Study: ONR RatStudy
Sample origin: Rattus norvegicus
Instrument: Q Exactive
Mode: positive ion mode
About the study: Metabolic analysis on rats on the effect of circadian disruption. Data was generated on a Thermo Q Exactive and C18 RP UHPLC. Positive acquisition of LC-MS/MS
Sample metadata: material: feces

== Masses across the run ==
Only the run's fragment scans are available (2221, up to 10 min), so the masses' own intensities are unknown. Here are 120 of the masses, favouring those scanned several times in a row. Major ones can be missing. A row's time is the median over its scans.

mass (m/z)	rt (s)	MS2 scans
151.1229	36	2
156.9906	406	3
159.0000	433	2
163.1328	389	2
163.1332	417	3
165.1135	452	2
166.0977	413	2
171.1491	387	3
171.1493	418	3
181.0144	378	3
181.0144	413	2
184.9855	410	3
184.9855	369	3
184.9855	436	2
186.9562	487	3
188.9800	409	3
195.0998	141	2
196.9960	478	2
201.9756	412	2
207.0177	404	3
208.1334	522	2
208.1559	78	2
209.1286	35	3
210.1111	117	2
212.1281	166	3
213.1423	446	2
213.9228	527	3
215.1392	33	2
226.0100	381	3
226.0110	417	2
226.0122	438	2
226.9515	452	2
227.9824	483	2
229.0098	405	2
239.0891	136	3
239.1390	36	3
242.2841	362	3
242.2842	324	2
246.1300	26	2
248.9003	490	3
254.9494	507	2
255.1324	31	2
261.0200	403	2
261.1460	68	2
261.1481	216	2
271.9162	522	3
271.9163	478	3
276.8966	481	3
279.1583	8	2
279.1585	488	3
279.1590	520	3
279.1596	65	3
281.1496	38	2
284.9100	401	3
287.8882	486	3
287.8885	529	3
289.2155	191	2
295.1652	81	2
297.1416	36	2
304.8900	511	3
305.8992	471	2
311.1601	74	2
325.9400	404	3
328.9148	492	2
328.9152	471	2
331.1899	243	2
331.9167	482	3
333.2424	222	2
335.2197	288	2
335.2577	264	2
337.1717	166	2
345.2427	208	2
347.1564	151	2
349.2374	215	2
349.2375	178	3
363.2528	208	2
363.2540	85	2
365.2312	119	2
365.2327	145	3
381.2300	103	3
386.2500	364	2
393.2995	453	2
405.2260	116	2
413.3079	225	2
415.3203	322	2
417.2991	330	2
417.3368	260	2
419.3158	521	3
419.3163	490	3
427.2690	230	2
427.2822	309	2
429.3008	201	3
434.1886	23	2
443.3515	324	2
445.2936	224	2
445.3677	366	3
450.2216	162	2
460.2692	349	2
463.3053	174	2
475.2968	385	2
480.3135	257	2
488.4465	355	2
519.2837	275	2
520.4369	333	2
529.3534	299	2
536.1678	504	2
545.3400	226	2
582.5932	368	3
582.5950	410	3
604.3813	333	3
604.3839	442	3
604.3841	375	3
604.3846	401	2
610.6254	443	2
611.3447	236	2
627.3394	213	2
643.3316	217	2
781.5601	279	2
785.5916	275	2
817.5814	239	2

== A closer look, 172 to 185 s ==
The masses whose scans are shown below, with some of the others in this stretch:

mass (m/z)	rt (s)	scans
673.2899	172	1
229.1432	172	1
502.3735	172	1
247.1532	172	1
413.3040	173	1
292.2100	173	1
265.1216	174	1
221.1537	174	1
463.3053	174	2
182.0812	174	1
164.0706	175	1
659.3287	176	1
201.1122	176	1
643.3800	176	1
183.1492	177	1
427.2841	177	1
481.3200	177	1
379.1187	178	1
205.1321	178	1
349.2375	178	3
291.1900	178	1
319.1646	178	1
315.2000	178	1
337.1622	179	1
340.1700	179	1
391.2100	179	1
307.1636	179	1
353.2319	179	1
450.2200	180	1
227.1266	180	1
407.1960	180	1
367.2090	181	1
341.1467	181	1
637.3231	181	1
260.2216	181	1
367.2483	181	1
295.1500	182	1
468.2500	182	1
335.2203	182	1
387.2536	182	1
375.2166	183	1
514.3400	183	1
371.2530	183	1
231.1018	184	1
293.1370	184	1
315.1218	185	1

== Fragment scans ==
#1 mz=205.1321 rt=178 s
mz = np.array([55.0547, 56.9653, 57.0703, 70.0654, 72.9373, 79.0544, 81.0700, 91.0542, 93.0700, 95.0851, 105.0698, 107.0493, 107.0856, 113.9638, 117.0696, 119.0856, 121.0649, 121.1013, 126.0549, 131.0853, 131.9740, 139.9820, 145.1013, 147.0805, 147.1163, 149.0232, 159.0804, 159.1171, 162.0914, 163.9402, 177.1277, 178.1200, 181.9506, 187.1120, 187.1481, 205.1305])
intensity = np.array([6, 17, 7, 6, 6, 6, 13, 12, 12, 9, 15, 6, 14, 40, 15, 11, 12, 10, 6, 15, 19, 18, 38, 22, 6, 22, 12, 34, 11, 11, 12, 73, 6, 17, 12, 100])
Best ion formula, uncertain: C10H18N2NaO+. A better scan would help confirm this.

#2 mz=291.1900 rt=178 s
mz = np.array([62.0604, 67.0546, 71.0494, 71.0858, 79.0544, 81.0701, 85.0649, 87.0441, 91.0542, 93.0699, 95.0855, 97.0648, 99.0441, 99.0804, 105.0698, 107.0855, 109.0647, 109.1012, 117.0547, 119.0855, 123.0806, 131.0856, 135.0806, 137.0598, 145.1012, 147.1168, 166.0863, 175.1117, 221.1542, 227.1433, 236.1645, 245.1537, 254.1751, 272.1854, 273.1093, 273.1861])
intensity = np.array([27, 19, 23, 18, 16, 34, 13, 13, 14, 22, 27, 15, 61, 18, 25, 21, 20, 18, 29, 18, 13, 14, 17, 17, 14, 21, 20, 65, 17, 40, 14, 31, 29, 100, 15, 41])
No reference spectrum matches. No confident formula. Low-mass fragments fit 147.1168 C11H15+, 145.1012 C11H13+, 131.0856 C10H11+, 119.0855 C9H11+, 117.0547 C5H9O3+, 109.1012 C8H13+, 107.0855 C8H11+, 105.0698 C8H9+, 95.0855 C7H11+, 93.0699 C7H9+, 91.0542 C7H7+, 87.0441 C4H7O2+, 81.0701 C6H9+, 79.0544 C6H7+, 71.0858 C5H11+, 67.0546 C5H7+, 62.0604 C2H8NO+.

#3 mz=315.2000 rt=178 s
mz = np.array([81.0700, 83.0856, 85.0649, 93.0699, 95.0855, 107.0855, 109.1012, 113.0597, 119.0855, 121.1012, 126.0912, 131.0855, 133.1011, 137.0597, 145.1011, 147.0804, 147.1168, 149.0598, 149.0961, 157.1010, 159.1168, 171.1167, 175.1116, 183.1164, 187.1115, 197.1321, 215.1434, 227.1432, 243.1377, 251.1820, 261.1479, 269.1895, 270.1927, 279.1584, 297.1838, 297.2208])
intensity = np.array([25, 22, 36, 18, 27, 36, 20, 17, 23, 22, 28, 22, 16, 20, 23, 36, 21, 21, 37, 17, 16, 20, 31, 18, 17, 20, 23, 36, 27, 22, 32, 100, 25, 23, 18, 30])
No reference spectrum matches. No confident formula. Low-mass fragments fit 109.1012 C8H13+, 107.0855 C8H11+, 95.0855 C7H11+, 93.0699 C7H9+, 83.0856 C6H11+, 81.0700 C6H9+.

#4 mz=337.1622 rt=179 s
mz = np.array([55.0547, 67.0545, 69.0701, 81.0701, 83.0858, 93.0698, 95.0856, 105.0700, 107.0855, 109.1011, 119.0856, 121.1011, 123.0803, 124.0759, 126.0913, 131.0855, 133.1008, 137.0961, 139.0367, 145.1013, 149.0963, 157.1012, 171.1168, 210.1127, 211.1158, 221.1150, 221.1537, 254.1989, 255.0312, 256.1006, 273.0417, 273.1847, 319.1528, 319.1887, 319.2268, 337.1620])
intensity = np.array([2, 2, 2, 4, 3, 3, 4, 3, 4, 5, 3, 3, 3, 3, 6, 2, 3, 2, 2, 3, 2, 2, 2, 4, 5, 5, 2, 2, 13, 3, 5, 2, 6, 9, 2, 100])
Likely formula C16H26O6 ([M+Na]+, ion C16H26NaO6+). A better scan would help confirm this.
Peak assignments:
55.0547 C4H7+
67.0545 C5H7+
69.0701 C5H9+
81.0701 C6H9+
83.0858 C6H11+
93.0698 C7H9+
95.0856 C7H11+
105.0700 C8H9+
107.0855 C8H11+
109.1011 C8H13+
119.0856 C9H11+
123.0803 C8H11O+
131.0855 C10H11+
133.1008 C10H13+
137.0961 C9H13O+
139.0367 C5H8NaO3+
145.1013 C11H13+
149.0963 C10H13O+
157.1012 C12H13+
171.1168 C13H15+
221.1150 C11H18NaO3+
221.1537 C14H21O2+
319.1528 C16H24NaO5+ (loss of H2O)
337.1620 C16H26NaO6+ precursor

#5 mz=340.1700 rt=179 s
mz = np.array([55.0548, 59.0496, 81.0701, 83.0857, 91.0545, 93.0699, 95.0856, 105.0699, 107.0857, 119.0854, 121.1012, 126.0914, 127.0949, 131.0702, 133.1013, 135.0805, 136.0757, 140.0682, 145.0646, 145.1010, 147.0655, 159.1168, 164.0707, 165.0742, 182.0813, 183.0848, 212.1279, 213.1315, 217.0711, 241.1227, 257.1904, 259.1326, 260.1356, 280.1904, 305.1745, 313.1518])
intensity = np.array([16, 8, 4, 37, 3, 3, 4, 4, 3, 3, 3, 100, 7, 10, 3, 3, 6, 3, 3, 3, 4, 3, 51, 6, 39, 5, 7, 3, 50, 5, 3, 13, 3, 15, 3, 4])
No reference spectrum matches. No confident formula. Low-mass fragments fit 83.0857 C6H11+, 59.0496 C3H7O+, 55.0548 C4H7+.

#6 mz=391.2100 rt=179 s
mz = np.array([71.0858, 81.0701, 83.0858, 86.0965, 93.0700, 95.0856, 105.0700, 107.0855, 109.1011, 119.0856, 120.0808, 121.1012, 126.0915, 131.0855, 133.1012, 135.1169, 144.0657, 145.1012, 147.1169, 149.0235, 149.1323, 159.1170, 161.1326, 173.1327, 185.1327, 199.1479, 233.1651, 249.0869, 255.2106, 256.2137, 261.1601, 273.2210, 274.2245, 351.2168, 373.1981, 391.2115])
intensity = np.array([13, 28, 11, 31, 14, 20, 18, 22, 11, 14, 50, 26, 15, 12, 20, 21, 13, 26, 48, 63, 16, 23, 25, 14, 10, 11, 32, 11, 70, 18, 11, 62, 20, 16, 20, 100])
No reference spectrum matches. No confident formula. Neutral losses: H2O to 373.1981. Low-mass fragments fit 173.1327 C13H17+, 161.1326 C12H17+, 159.1170 C12H15+, 149.1323 C11H17+, 147.1169 C11H15+, 145.1012 C11H13+, 144.0657 C6H10NO3+, 135.1169 C10H15+, 133.1012 C10H13+, 131.0855 C10H11+, 120.0808 C8H10N+, 119.0856 C9H11+, 109.1011 C8H13+, 107.0855 C8H11+, 105.0700 C8H9+, 95.0856 C7H11+, 93.0700 C7H9+, 86.0965 C5H12N+, 83.0858 C6H11+, 81.0701 C6H9+, 71.0858 C5H11+.

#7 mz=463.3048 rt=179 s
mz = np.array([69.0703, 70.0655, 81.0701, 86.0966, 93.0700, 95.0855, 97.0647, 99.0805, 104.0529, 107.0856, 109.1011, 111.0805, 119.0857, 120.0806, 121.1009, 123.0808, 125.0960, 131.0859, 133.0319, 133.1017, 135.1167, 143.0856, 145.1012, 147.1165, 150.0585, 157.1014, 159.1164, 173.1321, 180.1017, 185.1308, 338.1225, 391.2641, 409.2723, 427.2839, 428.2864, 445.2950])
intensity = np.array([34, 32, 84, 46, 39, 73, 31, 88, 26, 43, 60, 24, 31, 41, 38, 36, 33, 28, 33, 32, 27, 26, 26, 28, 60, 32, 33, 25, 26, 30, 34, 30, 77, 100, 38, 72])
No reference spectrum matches. No confident formula. Neutral losses: H2O to 445.2950, 2 H2O to 427.2839, 3 H2O to 409.2723. Low-mass fragments fit 173.1321 C13H17+, 159.1164 C12H15+, 157.1014 C12H13+, 147.1165 C11H15+, 145.1012 C11H13+, 143.0856 C11H11+, 135.1167 C10H15+, 133.1017 C10H13+, 131.0859 C10H11+, 120.0806 C8H10N+, 119.0857 C9H11+, 109.1011 C8H13+, 107.0856 C8H11+, 95.0855 C7H11+, 93.0700 C7H9+, 86.0966 C5H12N+, 81.0701 C6H9+, 70.0655 C4H8N+, 69.0703 C5H9+.

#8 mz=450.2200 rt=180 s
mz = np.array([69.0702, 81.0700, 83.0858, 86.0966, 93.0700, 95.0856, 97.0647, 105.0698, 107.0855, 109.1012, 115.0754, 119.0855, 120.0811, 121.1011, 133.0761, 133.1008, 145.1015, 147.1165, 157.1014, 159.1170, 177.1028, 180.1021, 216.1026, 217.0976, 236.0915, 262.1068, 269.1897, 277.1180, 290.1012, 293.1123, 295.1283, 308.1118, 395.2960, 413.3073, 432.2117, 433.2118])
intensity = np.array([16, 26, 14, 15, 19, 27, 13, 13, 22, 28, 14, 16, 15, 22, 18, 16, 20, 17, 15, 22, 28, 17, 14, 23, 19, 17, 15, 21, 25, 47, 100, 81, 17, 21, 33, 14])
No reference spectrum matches. No confident formula. Neutral losses: H2O to 432.2117. Low-mass fragments fit 159.1170 C12H15+, 157.1014 C12H13+, 147.1165 C11H15+, 145.1015 C11H13+, 133.1008 C10H13+, 120.0811 C8H10N+, 119.0855 C9H11+, 109.1012 C8H13+, 107.0855 C8H11+, 105.0698 C8H9+, 95.0856 C7H11+, 93.0700 C7H9+, 86.0966 C5H12N+, 83.0858 C6H11+, 81.0700 C6H9+, 69.0702 C5H9+.

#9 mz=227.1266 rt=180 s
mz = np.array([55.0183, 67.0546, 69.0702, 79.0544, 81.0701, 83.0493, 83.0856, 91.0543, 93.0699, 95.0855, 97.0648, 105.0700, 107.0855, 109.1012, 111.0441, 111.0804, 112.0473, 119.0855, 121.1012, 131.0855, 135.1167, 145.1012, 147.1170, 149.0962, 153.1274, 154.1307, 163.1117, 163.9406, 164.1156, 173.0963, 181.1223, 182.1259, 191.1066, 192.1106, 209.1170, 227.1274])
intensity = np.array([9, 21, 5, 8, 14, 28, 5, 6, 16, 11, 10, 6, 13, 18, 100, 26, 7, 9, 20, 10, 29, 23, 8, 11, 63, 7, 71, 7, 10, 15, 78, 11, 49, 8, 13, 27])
Likely formula C12H18O4 ([M+H]+, ion C12H19O4+).
Peak assignments:
55.0183 C3H3O+
67.0546 C5H7+
69.0702 C5H9+
79.0544 C6H7+
81.0701 C6H9+
83.0493 C5H7O+
83.0856 C6H11+
91.0543 C7H7+
93.0699 C7H9+
95.0855 C7H11+
97.0648 C6H9O+
105.0700 C8H9+
107.0855 C8H11+
109.1012 C8H13+
111.0441 C6H7O2+
111.0804 C7H11O+
119.0855 C9H11+
131.0855 C10H11+
135.1167 C10H15+ (loss of C2H4O4)
145.1012 C11H13+
147.1170 C11H15+ (loss of CH4O4)
149.0962 C10H13O+ (loss of C2H6O3)
153.1274 C10H17O+ (loss of C2H2O3)
163.1117 C11H15O+ (loss of CH2O2 + H2O)
173.0963 C12H13O+ (loss of 3 H2O)
181.1223 C11H17O2+ (loss of CH2O2)
191.1066 C12H15O2+ (loss of 2 H2O)
209.1170 C12H17O3+ (loss of H2O)
227.1274 C12H19O4+ precursor

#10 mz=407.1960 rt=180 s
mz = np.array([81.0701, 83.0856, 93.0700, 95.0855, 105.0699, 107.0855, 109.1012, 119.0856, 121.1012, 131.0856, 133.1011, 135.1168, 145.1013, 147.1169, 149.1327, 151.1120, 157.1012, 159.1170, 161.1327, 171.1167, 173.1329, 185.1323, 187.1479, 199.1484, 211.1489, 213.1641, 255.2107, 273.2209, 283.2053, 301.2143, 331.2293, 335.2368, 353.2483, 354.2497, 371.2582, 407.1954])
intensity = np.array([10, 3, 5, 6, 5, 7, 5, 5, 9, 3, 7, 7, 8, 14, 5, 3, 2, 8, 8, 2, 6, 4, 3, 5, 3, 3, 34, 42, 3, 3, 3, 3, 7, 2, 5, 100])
Likely formula C22H28N2O4 ([M+Na]+, ion C22H28N2NaO4+). This ion alone may not settle the call.
Peak assignments:
81.0701 C6H9+
83.0856 C6H11+
93.0700 C7H9+
95.0855 C7H11+
105.0699 C8H9+
107.0855 C8H11+
109.1012 C8H13+
119.0856 C9H11+
131.0856 C10H11+
133.1011 C10H13+
135.1168 C10H15+
145.1013 C11H13+
147.1169 C11H15+
149.1327 C11H17+
151.1120 C10H15O+
157.1012 C12H13+
159.1170 C12H15+
161.1327 C12H17+
171.1167 C13H15+
173.1329 C13H17+
185.1323 C14H17+
187.1479 C14H19+
199.1484 C15H19+
211.1489 C16H19+
213.1641 C16H21+
255.2107 C19H27+
407.1954 C22H28N2NaO4+ precursor

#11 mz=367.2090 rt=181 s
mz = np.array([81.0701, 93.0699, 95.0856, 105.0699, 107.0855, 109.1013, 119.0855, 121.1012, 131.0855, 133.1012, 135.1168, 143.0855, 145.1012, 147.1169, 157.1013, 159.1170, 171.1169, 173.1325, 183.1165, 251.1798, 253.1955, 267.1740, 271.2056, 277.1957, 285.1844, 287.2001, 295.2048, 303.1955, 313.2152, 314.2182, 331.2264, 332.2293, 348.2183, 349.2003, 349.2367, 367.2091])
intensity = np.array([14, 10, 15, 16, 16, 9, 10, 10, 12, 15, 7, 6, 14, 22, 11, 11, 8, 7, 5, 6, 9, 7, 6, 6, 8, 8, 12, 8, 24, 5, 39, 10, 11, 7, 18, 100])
Best ion formula, uncertain: C20H31O6+. A better scan would help confirm this.
Peak assignments:
81.0701 C6H9+
93.0699 C7H9+
95.0856 C7H11+
105.0699 C8H9+
107.0855 C8H11+
109.1013 C8H13+
119.0855 C9H11+
131.0855 C10H11+
133.1012 C10H13+
135.1168 C10H15+
143.0855 C11H11+
145.1012 C11H13+
147.1169 C11H15+
157.1013 C12H13+
159.1170 C12H15+
171.1169 C13H15+
173.1325 C13H17+
183.1165 C14H15+
251.1798 C19H23+
253.1955 C19H25+
267.1740 C19H23O+
271.2056 C19H27O+ (loss of CH4O5)
285.1844 C19H25O2+
287.2001 C19H27O2+ (loss of CH4O4)
303.1955 C19H27O3+ (loss of CH2O2 + H2O)
349.2003 C20H29O5+ (loss of H2O)
367.2091 C20H31O6+ precursor

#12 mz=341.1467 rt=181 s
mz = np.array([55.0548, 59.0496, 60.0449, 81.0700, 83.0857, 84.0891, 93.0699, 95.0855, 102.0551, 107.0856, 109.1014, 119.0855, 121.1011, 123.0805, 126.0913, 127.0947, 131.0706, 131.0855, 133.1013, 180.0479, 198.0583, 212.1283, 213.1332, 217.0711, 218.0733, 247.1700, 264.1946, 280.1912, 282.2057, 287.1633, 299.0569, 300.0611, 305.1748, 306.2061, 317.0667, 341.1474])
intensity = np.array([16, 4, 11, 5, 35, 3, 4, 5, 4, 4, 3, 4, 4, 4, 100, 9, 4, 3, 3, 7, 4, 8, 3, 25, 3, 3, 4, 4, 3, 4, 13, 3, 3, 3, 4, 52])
Likely formula C17H22N2O4 ([M+Na]+, ion C17H22N2NaO4+). This ion alone may not settle the call.
Peak assignments:
55.0548 C4H7+
59.0496 C3H7O+
60.0449 C2H6NO+
81.0700 C6H9+
83.0857 C6H11+
95.0855 C7H11+
102.0551 C4H8NO2+
126.0913 C7H12NO+
131.0706 C6H11O3+
212.1283 C11H18NO3+
217.0711 C10H12NNaO3+•
341.1474 C17H22N2NaO4+ precursor

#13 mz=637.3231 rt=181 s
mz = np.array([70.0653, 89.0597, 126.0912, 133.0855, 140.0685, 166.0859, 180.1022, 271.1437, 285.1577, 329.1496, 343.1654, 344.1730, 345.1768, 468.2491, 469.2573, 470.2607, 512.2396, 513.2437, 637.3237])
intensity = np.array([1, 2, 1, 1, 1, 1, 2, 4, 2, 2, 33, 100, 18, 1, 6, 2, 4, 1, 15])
Likely formula C17H22N2O4 ([2M+H]+, ion C34H45N4O8+). This ion alone may not settle the call.
Peak assignments:
271.1437 C16H19N2O2+
343.1654 C19H23N2O4+
344.1730 C19H24N2O4+•
637.3237 C34H45N4O8+ precursor

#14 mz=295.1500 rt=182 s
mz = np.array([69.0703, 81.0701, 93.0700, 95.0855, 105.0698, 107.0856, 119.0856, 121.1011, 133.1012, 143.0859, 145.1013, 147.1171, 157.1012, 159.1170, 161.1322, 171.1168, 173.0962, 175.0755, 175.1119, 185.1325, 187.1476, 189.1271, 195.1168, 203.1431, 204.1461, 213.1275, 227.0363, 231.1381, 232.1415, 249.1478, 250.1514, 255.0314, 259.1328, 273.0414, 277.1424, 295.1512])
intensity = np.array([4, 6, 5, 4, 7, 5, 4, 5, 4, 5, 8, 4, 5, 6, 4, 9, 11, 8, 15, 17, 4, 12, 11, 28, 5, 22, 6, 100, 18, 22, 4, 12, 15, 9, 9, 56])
Best ion formula, uncertain: C11H23N2O7+. The call may need more than this one scan. Some main peaks are unassigned, so the spectrum may be mixed.

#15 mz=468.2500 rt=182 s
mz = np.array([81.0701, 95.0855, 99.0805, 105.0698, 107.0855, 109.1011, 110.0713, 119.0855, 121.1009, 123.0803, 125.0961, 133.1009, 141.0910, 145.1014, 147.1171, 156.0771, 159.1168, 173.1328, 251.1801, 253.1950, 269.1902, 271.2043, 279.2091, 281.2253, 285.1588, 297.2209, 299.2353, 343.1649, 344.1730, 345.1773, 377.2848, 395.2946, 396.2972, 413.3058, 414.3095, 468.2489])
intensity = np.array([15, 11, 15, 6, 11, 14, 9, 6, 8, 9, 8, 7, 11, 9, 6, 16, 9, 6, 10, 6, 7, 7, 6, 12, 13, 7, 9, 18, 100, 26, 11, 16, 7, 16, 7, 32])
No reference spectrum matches. No confident formula. Low-mass fragments fit 173.1328 C13H17+, 159.1168 C12H15+, 147.1171 C11H15+, 145.1014 C11H13+, 133.1009 C10H13+, 119.0855 C9H11+, 109.1011 C8H13+, 107.0855 C8H11+, 105.0698 C8H9+, 95.0855 C7H11+, 81.0701 C6H9+.

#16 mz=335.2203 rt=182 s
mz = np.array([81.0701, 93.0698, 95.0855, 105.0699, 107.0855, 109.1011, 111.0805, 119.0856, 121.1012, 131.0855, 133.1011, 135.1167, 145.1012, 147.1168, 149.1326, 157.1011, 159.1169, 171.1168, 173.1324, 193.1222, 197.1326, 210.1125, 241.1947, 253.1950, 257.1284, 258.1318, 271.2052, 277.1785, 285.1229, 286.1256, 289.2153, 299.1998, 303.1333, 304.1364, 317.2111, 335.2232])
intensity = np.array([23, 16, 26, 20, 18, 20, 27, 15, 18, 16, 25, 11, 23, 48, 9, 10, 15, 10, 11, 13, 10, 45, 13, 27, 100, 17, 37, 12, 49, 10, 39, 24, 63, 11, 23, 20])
Best ion formula, uncertain: C20H31O4+.
Peak assignments:
81.0701 C6H9+
93.0698 C7H9+
95.0855 C7H11+
105.0699 C8H9+
107.0855 C8H11+
109.1011 C8H13+
111.0805 C7H11O+
119.0856 C9H11+
131.0855 C10H11+
133.1011 C10H13+
135.1167 C10H15+
145.1012 C11H13+
147.1168 C11H15+
149.1326 C11H17+
157.1011 C12H13+
159.1169 C12H15+
171.1168 C13H15+
173.1324 C13H17+
193.1222 C12H17O2+
241.1947 C18H25+ (loss of C2H6O4)
253.1950 C19H25+
271.2052 C19H27O+ (loss of CH2O2 + H2O)
277.1785 C17H25O3+ (loss of C3H6O)
289.2153 C19H29O2+ (loss of CH2O2)
299.1998 C20H27O2+ (loss of 2 H2O)
317.2111 C20H29O3+ (loss of H2O)
335.2232 C20H31O4+ precursor

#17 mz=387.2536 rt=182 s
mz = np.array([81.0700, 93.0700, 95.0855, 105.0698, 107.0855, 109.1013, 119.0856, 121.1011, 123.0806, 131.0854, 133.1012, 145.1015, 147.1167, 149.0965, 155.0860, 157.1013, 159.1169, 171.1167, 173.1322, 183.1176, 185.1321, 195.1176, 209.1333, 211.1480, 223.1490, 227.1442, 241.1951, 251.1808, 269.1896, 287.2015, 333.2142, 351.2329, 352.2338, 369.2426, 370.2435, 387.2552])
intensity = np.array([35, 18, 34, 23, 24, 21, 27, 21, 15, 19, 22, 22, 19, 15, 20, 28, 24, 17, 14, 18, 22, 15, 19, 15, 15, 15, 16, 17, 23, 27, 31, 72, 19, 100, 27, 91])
Composition C24H35O4+; not identified further. Class: Steroids and steroid derivatives.
Peak assignments:
81.0700 C6H9+
93.0700 C7H9+
95.0855 C7H11+
105.0698 C8H9+
107.0855 C8H11+
109.1013 C8H13+
119.0856 C9H11+
123.0806 C8H11O+
131.0854 C10H11+
133.1012 C10H13+
145.1015 C11H13+
147.1167 C11H15+
149.0965 C10H13O+
155.0860 C12H11+
157.1013 C12H13+
159.1169 C12H15+
171.1167 C13H15+
173.1322 C13H17+
183.1176 C14H15+
185.1321 C14H17+
195.1176 C15H15+
209.1333 C16H17+
211.1480 C16H19+
223.1490 C17H19+
227.1442 C16H19O+
241.1951 C18H25+
251.1808 C19H23+
269.1896 C19H25O+
287.2015 C19H27O2+
351.2329 C24H31O2+ (loss of 2 H2O)
369.2426 C24H33O3+ (loss of H2O)
387.2552 C24H35O4+ precursor

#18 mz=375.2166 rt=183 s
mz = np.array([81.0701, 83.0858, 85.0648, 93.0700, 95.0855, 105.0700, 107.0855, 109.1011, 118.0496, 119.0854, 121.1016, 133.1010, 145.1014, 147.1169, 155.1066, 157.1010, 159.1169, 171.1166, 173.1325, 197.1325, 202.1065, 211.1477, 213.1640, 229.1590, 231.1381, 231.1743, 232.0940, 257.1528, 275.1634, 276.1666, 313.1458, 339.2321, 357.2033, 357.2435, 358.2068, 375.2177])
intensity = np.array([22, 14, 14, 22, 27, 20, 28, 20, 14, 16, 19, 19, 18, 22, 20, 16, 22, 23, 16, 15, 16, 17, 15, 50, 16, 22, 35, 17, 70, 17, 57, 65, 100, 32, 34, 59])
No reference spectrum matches. No confident formula. Neutral losses: C6H10O4 to 229.1590, C6H10O5 to 213.1640. Low-mass fragments fit 173.1325 C13H17+, 171.1166 C13H15+, 159.1169 C12H15+, 157.1010 C12H13+, 147.1169 C11H15+, 145.1014 C11H13+, 133.1010 C10H13+, 119.0854 C9H11+, 118.0496 C4H8NO3+, 109.1011 C8H13+, 107.0855 C8H11+, 105.0700 C8H9+, 95.0855 C7H11+, 93.0700 C7H9+, 83.0858 C6H11+, 81.0701 C6H9+.

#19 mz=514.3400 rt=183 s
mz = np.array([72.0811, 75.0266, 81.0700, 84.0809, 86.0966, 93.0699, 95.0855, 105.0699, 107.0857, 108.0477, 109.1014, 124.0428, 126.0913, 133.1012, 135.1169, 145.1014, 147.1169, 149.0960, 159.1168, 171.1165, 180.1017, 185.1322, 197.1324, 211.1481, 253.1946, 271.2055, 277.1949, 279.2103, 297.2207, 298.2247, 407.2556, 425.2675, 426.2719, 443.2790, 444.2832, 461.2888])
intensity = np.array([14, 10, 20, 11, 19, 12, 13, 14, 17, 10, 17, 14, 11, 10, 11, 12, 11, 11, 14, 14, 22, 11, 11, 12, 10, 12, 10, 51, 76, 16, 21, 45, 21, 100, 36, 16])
Best ion formula, uncertain: C27H48NO8+.
Peak assignments:
81.0700 C6H9+
93.0699 C7H9+
95.0855 C7H11+
105.0699 C8H9+
107.0857 C8H11+
109.1014 C8H13+
133.1012 C10H13+
135.1169 C10H15+
145.1014 C11H13+
147.1169 C11H15+
149.0960 C10H13O+
159.1168 C12H15+
171.1165 C13H15+
180.1017 C10H14NO2+
185.1322 C14H17+
197.1324 C15H17+
211.1481 C16H19+
253.1946 C19H25+
271.2055 C19H27O+
277.1949 C21H25+
279.2103 C21H27+
425.2675 C27H37O4+
443.2790 C27H39O5+
461.2888 C27H41O6+ (loss of 2 H2O + NH3)

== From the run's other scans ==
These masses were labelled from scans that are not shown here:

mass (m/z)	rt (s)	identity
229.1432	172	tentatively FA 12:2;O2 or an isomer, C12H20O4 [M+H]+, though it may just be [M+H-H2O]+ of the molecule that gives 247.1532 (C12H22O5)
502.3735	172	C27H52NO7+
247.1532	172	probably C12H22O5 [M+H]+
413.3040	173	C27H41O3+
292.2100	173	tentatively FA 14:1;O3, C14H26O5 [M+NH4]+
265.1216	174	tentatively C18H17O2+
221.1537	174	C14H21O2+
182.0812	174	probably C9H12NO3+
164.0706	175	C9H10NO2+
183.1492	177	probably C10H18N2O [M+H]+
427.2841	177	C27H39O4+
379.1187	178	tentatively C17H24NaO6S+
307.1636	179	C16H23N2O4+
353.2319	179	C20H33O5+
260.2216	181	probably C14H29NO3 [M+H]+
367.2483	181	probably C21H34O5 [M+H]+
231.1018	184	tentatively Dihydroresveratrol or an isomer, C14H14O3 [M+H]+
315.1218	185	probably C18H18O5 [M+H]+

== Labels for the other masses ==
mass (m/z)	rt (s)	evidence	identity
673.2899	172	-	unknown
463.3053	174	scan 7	unknown
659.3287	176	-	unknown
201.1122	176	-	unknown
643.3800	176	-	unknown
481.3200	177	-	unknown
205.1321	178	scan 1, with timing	probably [M+Na]+ of the molecule that gives 183.1492 (C10H18N2O)
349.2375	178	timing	probably [M+H-H2O]+ of the molecule that gives 367.2483 (C21H34O5)
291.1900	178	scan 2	unknown
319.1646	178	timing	probably [M+H]+ of the molecule that gives 341.1467 (C17H22N2O4)
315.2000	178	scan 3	unknown
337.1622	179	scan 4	probably C16H26O6 [M+Na]+
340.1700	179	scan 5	unknown
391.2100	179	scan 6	unknown
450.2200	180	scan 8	unknown
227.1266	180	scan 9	probably C12H18O4 [M+H]+
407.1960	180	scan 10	probably C22H28N2O4 [M+Na]+
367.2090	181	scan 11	tentatively C20H31O6+
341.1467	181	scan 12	probably C17H22N2O4 [M+Na]+
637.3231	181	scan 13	probably C17H22N2O4 [2M+H]+
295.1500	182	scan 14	tentatively C11H23N2O7+ (the spectrum may be mixed)
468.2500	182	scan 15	unknown
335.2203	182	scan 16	tentatively C20H31O4+
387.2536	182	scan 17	C24H35O4+
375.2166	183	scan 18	unknown
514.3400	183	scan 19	tentatively C27H48NO8+
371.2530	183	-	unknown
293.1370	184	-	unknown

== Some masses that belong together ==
- At 177 s, 2 masses probably come from one molecule, C10H18N2O: 183.1492 [M+H]+ and 205.1321 [M+Na]+.
- At 181 s, 2 masses probably come from one molecule, C17H22N2O4: 341.1467 [M+Na]+ and 319.1646 [M+H]+.
- At 181 s, 2 masses probably come from one molecule, C21H34O5: 367.2483 [M+H]+ and 349.2375 [M+H-H2O]+.